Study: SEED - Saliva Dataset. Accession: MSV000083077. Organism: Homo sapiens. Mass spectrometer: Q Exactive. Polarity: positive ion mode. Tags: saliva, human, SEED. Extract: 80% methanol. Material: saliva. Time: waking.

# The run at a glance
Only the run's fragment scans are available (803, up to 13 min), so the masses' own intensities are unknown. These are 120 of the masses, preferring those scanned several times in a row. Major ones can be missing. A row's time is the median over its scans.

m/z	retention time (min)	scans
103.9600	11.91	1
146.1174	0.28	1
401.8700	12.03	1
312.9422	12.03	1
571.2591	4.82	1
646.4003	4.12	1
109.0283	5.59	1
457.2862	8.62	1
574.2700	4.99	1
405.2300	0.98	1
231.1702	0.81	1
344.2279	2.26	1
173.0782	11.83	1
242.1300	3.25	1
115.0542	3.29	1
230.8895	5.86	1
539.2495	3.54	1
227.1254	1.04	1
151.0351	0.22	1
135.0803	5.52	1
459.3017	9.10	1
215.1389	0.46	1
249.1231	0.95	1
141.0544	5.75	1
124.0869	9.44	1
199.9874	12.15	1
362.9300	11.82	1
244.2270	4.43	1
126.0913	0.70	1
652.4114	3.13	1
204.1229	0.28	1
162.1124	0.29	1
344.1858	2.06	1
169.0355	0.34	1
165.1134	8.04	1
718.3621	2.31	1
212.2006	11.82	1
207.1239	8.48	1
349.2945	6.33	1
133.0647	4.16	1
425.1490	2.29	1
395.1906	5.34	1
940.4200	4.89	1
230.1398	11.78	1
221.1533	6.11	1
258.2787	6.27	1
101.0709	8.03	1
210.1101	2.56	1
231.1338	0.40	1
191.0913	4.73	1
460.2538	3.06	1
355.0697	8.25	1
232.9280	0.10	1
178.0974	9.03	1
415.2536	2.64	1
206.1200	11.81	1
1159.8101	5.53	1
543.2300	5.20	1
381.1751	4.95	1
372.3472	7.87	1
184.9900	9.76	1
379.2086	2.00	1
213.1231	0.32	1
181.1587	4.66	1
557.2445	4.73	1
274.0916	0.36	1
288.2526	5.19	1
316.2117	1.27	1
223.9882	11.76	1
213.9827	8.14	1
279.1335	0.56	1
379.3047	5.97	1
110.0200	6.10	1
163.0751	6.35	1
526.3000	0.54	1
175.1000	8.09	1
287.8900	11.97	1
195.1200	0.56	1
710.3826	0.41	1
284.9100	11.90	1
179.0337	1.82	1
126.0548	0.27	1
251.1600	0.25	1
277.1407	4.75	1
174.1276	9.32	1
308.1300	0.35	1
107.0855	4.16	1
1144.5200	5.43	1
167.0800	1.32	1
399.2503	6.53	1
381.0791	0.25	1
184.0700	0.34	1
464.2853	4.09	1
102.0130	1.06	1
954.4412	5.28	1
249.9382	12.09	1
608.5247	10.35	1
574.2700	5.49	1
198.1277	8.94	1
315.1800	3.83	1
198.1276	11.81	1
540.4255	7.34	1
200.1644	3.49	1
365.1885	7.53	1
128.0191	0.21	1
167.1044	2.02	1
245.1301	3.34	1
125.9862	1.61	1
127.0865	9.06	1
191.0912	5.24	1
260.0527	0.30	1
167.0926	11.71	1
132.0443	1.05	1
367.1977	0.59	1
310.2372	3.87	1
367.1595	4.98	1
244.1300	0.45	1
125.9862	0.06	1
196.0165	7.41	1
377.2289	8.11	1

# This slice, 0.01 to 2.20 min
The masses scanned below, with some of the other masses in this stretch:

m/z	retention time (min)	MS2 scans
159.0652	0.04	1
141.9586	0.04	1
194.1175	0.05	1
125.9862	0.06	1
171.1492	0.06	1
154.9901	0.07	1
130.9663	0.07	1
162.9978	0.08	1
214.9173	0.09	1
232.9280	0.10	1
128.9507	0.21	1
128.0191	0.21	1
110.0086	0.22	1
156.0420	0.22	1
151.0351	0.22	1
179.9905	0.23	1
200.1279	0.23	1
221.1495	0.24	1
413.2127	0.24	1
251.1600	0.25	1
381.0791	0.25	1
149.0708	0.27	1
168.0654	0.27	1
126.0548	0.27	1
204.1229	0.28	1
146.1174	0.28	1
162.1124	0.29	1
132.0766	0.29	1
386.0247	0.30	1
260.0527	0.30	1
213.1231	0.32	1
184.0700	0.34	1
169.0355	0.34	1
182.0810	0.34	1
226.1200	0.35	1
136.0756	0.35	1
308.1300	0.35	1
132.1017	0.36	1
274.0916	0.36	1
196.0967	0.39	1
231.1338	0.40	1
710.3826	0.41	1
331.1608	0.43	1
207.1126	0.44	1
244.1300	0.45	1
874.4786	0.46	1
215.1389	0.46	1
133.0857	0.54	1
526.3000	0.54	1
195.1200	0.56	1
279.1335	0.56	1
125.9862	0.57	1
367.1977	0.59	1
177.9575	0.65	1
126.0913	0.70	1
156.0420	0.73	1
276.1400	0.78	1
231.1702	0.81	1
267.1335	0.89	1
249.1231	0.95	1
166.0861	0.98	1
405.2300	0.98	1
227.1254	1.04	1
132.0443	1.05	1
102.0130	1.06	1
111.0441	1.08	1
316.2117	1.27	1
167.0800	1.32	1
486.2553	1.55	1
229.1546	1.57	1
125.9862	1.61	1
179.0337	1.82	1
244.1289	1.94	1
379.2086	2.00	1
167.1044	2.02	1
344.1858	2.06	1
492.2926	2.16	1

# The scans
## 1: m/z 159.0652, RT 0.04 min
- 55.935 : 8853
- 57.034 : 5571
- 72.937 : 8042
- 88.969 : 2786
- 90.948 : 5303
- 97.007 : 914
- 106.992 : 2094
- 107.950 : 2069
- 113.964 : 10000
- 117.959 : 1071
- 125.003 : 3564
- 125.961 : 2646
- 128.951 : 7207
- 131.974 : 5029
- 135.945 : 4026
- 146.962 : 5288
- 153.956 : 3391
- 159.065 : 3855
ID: Best ion formula, uncertain: C7H11O4+. A better scan would help confirm this. Much of the strong signal is not assigned to this ion.

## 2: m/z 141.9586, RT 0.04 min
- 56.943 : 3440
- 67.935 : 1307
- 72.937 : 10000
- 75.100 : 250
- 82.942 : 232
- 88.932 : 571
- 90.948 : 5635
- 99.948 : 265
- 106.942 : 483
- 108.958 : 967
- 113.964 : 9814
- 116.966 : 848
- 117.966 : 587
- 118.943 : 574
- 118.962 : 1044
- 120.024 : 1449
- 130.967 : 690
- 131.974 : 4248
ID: Reads as inorganic or metal-containing ion.

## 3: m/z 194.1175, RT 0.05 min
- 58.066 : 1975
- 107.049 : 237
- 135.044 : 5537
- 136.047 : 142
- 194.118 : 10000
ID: Tentatively (4-carboxyphenyl)methyl-trimethylazanium, C[N+](C)(C)Cc1ccc(C(=O)O)cc1 (C11H16NO2, [M]+).
Ranked candidates for C11H16NO2 [M]+:
  (4-carboxyphenyl)methyl-trimethylazanium, C[N+](C)(C)Cc1ccc(C(=O)O)cc1: 0.58
  (3-carboxyphenyl)methyl-trimethylazanium, C[N+](C)(C)Cc1cccc(C(=O)O)c1: 0.06
  none of these: 0.36
Assigned peaks:
  58.066 C3H8N+
  107.049 C7H7O+
  135.044 C8H7O2+
  194.118 C11H16NO2+ (precursor)

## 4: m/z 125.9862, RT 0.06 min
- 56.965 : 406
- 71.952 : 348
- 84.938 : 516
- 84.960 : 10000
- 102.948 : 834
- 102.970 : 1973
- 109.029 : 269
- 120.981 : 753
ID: Likely calcium adduct ion: CaC3H4NO2+.

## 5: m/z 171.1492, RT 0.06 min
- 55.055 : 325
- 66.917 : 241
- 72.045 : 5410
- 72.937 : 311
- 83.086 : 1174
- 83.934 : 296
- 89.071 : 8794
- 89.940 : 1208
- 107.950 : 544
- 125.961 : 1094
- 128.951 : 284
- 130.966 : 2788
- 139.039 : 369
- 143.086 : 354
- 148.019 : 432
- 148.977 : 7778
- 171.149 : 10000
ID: Tentatively 3-Cyclohexyl-1,1-dimethylurea, CN(C)C(=O)NC1CCCCC1 (C9H18N2O, [M+H]+).
Ranked candidates for C9H18N2O [M+H]+:
  3-Cyclohexyl-1,1-dimethylurea, CN(C)C(=O)NC1CCCCC1: 0.60
  none of these: 0.40
Assigned peaks:
  72.045 C3H6NO+
  83.086 C6H11+
  89.071 C3H9N2O+
  171.149 C9H19N2O+ (precursor)

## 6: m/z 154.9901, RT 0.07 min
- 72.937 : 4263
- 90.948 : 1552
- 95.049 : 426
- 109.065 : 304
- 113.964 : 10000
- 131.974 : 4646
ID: Reads as inorganic or metal-containing ion.

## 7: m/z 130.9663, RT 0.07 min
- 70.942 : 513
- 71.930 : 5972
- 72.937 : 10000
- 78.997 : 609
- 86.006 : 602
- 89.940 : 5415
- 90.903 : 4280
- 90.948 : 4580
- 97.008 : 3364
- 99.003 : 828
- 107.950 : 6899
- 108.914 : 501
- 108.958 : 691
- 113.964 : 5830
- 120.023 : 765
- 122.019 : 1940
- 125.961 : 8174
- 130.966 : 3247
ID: Likely iron adduct ion: FeC2H5NO2+.

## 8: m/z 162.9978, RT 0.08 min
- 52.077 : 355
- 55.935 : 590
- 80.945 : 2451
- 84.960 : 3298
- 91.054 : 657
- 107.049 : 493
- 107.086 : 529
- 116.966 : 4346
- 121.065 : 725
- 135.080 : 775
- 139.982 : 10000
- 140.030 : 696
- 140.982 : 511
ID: Reads as inorganic or metal-containing ion.

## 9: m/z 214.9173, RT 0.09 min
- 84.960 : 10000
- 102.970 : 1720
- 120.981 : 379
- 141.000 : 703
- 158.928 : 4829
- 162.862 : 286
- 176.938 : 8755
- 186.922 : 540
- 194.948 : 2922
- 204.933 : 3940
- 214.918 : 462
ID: Reads as inorganic or metal-containing ion.

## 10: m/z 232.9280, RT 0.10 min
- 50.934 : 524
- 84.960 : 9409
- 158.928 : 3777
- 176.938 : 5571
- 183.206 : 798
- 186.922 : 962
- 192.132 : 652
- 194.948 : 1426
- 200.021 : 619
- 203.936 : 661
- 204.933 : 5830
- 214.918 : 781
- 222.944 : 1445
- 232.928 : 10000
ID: Reads as inorganic or metal-containing ion.

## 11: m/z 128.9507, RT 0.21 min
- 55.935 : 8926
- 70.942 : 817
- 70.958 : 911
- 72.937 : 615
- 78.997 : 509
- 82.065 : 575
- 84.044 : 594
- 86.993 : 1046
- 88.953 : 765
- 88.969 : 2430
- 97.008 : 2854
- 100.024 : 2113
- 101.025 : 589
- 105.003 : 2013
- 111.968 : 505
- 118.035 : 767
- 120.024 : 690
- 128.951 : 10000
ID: Reads as inorganic or metal-containing ion.

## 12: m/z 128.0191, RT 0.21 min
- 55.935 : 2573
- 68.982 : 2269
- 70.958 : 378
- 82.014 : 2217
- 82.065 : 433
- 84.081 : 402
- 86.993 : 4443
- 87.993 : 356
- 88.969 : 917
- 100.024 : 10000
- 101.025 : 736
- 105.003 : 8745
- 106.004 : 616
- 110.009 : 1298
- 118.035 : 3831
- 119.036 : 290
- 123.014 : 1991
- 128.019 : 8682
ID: Likely magnesium adduct ion: MgC3H6NO3+.

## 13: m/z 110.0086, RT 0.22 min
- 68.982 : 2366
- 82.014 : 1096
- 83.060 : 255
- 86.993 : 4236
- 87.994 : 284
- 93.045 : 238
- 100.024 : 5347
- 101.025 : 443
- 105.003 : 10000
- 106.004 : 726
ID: Likely magnesium adduct ion: MgC3H4NO2+.

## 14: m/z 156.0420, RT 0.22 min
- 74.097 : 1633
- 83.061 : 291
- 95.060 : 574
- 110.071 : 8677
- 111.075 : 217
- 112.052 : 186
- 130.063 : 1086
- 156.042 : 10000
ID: Reads as inorganic or metal-containing ion. A better scan would help confirm this.

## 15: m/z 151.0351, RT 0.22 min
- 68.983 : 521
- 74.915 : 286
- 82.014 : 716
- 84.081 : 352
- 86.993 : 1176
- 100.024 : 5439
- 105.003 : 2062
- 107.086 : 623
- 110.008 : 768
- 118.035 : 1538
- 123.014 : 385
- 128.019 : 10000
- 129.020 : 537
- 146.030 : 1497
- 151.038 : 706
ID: Likely magnesium adduct ion: MgC5H7N2O2+.

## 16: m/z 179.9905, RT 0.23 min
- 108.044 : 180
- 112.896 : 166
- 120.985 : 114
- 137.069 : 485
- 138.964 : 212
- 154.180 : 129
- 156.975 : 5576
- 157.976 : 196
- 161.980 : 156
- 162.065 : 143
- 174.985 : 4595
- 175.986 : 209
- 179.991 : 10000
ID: Reads as inorganic or metal-containing ion.

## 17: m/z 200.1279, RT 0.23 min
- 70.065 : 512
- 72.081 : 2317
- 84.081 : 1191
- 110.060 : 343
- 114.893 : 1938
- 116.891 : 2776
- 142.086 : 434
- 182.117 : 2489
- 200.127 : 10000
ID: Ion formula C10H18NO3+; adduct and structure open. May be an in-source fragment.
Assigned peaks:
  70.065 C4H8N+
  72.081 C4H10N+
  84.081 C5H10N+
  110.060 C6H8NO+
  142.086 C7H12NO2+
  182.117 C10H16NO2+
  200.127 C10H18NO3+ (precursor)

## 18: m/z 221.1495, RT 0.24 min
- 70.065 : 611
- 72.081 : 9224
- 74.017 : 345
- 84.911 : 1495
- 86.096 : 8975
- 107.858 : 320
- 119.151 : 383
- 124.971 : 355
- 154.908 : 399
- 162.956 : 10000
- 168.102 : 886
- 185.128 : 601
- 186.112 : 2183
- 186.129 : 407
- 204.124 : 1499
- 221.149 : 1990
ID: Likely formula C9H20N2O4 ([M+H]+, ion C9H21N2O4+).
Ranked candidates for C9H20N2O4 [M+H]+:
  NCCCCNCC(=O)C(O)C(O)CO (in silico): 0.13
  NCCCCNC(=O)CC(O)C(O)CO (in silico): 0.03
  none of these: 0.84
Assigned peaks:
  70.065 C4H8N+
  72.081 C4H10N+
  86.096 C5H12N+
  168.102 C9H14NO2+
  185.128 C9H17N2O2+
  186.112 C9H16NO3+
  204.124 C9H18NO4+
  221.149 C9H21N2O4+ (precursor)

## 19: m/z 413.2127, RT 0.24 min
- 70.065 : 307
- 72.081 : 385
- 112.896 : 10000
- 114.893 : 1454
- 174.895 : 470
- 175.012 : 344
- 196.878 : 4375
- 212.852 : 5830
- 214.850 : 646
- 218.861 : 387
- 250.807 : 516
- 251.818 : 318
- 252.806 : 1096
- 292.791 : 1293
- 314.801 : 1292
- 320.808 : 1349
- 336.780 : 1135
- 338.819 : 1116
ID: Ion formula C16H33N2O10+; adduct and structure open. A better scan would help confirm this. Much of the strong signal is not assigned to this ion.

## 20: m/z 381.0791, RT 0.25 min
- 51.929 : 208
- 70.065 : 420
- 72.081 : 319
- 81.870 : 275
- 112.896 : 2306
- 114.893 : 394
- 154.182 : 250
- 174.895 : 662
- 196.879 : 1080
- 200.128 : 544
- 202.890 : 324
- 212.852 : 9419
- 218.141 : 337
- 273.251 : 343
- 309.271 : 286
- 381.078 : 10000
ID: Reads as inorganic or metal-containing ion.

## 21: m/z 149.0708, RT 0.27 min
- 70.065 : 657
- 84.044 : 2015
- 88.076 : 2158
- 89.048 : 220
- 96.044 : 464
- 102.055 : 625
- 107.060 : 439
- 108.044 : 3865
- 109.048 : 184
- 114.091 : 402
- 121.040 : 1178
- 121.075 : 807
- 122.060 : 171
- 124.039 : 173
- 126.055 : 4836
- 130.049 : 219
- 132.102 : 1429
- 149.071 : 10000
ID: Ion formula C8H9N2O+; adduct and structure open. A better scan would help confirm this.

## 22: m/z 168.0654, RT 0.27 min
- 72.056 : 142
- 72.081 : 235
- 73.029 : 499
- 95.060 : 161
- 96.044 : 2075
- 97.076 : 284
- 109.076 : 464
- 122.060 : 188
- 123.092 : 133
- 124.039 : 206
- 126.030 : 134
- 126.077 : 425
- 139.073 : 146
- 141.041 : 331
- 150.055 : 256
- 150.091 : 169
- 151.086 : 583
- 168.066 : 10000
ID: Likely formula C8H10NO3 ([M]+, ion C8H10NO3+).
Ranked candidates for C8H10NO3 [M]+:
  3-(3-hydroxypyridin-1-ium-1-yl)propanoate, O=C(O)CC[n+]1cccc(O)c1: 0.43
  none of these: 0.57
Assigned peaks:
  73.029 C3H5O2+
  96.044 C5H6NO+
  122.060 C7H8NO+
  124.039 C6H6NO2+
  150.055 C8H8NO2+
  168.066 C8H10NO3+ (precursor)

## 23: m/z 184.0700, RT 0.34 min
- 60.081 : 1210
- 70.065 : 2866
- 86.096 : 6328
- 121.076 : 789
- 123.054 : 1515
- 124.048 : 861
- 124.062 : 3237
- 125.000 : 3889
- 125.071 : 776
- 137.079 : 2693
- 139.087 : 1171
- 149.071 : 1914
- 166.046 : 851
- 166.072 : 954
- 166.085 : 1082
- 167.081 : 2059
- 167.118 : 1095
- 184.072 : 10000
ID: Low-mass fragments fit 121.076 C7H9N2+, 70.065 C4H8N+, 60.081 C3H10N+.

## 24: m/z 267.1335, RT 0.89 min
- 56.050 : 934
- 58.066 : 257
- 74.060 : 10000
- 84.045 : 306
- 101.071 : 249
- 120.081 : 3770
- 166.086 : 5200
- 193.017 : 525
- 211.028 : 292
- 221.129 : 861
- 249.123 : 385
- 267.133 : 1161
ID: C13H18N2O4, seen as [M+H]+. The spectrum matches H-Thr-Phe-OH, CC(O)C(N)C(=O)NC(Cc1ccccc1)C(=O)O (MSI level 2). Class: Carboxylic acids and derivatives.
Assigned peaks:
  56.050 C3H6N+
  58.066 C3H8N+
  74.060 C3H8NO+
  84.045 C4H6NO+
  101.071 C4H9N2O+
  120.081 C8H10N+ phenylalanine immonium
  166.086 C9H12NO2+
  221.129 C12H17N2O2+
  249.123 C13H17N2O3+
  267.133 C13H19N2O4+ (precursor)

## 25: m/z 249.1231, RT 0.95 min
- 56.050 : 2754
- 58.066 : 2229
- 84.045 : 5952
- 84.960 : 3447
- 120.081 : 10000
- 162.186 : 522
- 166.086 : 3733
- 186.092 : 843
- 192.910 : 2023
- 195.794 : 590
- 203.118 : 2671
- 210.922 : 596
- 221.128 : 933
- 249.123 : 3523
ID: Appears at about the same time as scan 24, and together they fit one molecule, C13H18N2O4, as [M+H]+ there and [M+H-H2O]+ here. That would make the ion C13H17N2O3+.
Assigned peaks:
  56.050 C3H6N+
  58.066 C3H8N+
  84.045 C4H6NO+
  120.081 C8H10N+
  166.086 C9H12NO2+
  186.092 C12H12NO+
  203.118 C12H15N2O+
  221.128 C12H17N2O2+
  249.123 C13H17N2O3+ (precursor)

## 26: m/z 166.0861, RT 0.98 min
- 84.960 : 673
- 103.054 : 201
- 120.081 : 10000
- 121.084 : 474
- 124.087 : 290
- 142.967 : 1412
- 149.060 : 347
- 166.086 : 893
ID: Ion formula C9H12NO2+; adduct and structure open. Likely class: Carboxylic acids and derivatives.
Assigned peaks:
  120.081 C8H10N+
  166.086 C9H12NO2+ (precursor)

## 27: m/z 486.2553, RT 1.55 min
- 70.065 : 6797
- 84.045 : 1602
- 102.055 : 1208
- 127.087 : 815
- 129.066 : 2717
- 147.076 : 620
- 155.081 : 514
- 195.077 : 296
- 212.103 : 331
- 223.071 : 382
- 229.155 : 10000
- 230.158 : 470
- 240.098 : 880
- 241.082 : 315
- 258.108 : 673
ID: Ion formula C21H36N5O8+; adduct and structure open.
Assigned peaks:
  70.065 C4H8N+
  84.045 C4H6NO+
  102.055 C4H8NO2+
  127.087 C6H11N2O+
  129.066 C5H9N2O2+
  147.076 C5H11N2O3+
  155.081 C7H11N2O2+
  229.155 C11H21N2O3+
  240.098 C10H14N3O4+
  258.108 C10H16N3O5+

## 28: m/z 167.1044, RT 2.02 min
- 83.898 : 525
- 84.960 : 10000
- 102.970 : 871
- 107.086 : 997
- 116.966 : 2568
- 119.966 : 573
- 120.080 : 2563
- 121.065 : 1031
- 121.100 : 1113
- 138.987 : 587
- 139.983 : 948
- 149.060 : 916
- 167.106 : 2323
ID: Reads as inorganic or metal-containing ion.

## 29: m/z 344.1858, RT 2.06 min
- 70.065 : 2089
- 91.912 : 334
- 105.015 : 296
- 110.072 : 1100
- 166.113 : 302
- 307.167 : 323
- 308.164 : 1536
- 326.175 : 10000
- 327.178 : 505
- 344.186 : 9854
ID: Ion formula C20H26NO4+; adduct and structure open.
Assigned peaks:
  70.065 C4H8N+
  308.164 C20H22NO2+
  326.175 C20H24NO3+
  344.186 C20H26NO4+ (precursor)

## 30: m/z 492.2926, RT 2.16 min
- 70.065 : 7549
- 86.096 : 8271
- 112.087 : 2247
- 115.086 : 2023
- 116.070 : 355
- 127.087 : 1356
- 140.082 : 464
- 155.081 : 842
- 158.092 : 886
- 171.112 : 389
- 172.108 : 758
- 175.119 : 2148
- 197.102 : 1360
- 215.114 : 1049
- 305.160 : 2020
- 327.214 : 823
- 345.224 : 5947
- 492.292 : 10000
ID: Likely formula C23H37N7O5 ([M+H]+, ion C23H38N7O5+).
Ranked candidates for C23H37N7O5 [M+H]+:
  CCC(C)C(N)C(=O)NCC(=O)NC(CCCNC(=N)N)C(=O)NC(Cc1ccccc1)C(=O)O (in silico): 0.17
  none of these: 0.83
Assigned peaks:
  70.065 C4H8N+
  86.096 C5H12N+
  112.087 C5H10N3+
  115.086 C5H11N2O+
  116.070 C5H10NO2+
  127.087 C6H11N2O+
  140.082 C6H10N3O+
  155.081 C7H11N2O2+
  158.092 C6H12N3O2+
  171.112 C8H15N2O2+
  172.108 C7H14N3O2+
  175.119 C6H15N4O2+
  215.114 C8H15N4O3+
  305.160 C15H21N4O3+
  327.214 C14H27N6O3+
  345.224 C14H29N6O4+
  492.292 C23H38N7O5+ (precursor)

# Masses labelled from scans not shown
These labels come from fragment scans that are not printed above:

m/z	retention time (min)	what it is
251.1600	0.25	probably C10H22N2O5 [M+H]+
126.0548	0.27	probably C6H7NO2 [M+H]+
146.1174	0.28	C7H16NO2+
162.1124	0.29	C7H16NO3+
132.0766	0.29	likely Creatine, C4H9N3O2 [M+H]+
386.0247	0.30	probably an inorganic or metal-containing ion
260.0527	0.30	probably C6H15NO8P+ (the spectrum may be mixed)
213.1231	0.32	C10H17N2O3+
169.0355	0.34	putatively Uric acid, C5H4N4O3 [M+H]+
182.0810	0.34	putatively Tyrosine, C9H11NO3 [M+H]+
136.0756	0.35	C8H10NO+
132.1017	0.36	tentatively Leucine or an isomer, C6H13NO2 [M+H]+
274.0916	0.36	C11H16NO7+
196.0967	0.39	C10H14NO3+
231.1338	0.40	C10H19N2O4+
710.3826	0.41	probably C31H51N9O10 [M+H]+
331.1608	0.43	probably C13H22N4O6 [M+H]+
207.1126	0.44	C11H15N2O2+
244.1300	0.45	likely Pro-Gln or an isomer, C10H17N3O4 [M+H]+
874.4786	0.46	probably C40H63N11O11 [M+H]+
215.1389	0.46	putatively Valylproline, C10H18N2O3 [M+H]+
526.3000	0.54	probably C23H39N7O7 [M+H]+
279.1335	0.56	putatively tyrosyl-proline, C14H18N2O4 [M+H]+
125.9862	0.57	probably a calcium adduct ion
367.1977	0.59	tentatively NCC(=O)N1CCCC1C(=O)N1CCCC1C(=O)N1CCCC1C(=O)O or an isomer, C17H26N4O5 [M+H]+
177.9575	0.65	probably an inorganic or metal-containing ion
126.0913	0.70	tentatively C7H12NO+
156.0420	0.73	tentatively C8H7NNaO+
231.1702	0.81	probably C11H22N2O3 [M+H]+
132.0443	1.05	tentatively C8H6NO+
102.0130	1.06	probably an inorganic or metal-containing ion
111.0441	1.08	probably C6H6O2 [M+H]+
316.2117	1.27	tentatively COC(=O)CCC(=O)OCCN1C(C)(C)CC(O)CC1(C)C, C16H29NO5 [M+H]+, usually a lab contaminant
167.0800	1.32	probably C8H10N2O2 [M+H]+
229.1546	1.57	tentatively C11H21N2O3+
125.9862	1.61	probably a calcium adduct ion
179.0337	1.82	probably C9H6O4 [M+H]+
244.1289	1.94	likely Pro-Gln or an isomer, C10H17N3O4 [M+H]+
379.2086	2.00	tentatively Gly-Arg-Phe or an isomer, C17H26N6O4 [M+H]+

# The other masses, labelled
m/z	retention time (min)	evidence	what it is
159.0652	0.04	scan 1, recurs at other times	tentatively C7H11O4+ (the spectrum may be mixed) (perhaps background, or a peak's tail)
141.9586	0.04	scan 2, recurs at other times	probably an inorganic or metal-containing ion (perhaps background, or a peak's tail)
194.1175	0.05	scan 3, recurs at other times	tentatively (4-carboxyphenyl)methyl-trimethylazanium, C11H16NO2 [M]+, usually a lab contaminant (perhaps background, or a peak's tail)
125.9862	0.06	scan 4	probably a calcium adduct ion
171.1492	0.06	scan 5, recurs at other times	tentatively 3-Cyclohexyl-1,1-dimethylurea, C9H18N2O [M+H]+ (perhaps background, or a peak's tail)
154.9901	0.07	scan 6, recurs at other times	probably an inorganic or metal-containing ion (perhaps background, or a peak's tail)
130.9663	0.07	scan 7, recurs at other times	probably an iron adduct ion (perhaps background, or a peak's tail)
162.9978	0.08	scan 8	probably an inorganic or metal-containing ion
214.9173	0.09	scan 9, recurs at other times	probably an inorganic or metal-containing ion (perhaps background, or a peak's tail)
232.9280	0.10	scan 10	probably an inorganic or metal-containing ion
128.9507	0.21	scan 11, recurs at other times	probably an inorganic or metal-containing ion (perhaps background, or a peak's tail)
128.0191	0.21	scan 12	probably a magnesium adduct ion
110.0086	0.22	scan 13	probably a magnesium adduct ion
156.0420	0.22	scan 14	probably an inorganic or metal-containing ion
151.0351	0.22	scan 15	probably a magnesium adduct ion
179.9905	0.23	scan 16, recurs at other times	probably an inorganic or metal-containing ion (perhaps background, or a peak's tail)
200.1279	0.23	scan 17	C10H18NO3+
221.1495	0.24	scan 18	probably C9H20N2O4 [M+H]+
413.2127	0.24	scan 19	probably C16H33N2O10+ (the spectrum may be mixed)
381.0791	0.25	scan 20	probably an inorganic or metal-containing ion
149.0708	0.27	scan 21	probably C8H9N2O+
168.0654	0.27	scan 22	probably C8H10NO3 [M]+
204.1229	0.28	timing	probably [M+H-NH3]+ of the molecule that gives 221.1495 (C9H20N2O4)
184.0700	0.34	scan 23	not assigned
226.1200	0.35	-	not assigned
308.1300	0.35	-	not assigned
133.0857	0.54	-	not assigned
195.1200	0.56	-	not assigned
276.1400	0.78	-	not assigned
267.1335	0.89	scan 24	putatively H-Thr-Phe-OH, C13H18N2O4 [M+H]+
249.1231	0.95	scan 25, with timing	probably [M+H-H2O]+ of the molecule that gives 267.1335 (putatively H-Thr-Phe-OH)
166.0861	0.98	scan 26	C9H12NO2+
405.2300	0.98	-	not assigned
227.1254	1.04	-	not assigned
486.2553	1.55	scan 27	C21H36N5O8+
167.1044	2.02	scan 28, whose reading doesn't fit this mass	not assigned
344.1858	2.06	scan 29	C20H26NO4+
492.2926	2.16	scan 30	probably C23H37N7O5 [M+H]+

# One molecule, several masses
- At 0.24 min, 2 masses probably come from one molecule, C9H20N2O4: 221.1495 [M+H]+ and 204.1229 [M+H-NH3]+.
- At 0.89 min, 2 masses probably come from one molecule, putatively H-Thr-Phe-OH (C13H18N2O4): 267.1335 [M+H]+ and 249.1231 [M+H-H2O]+.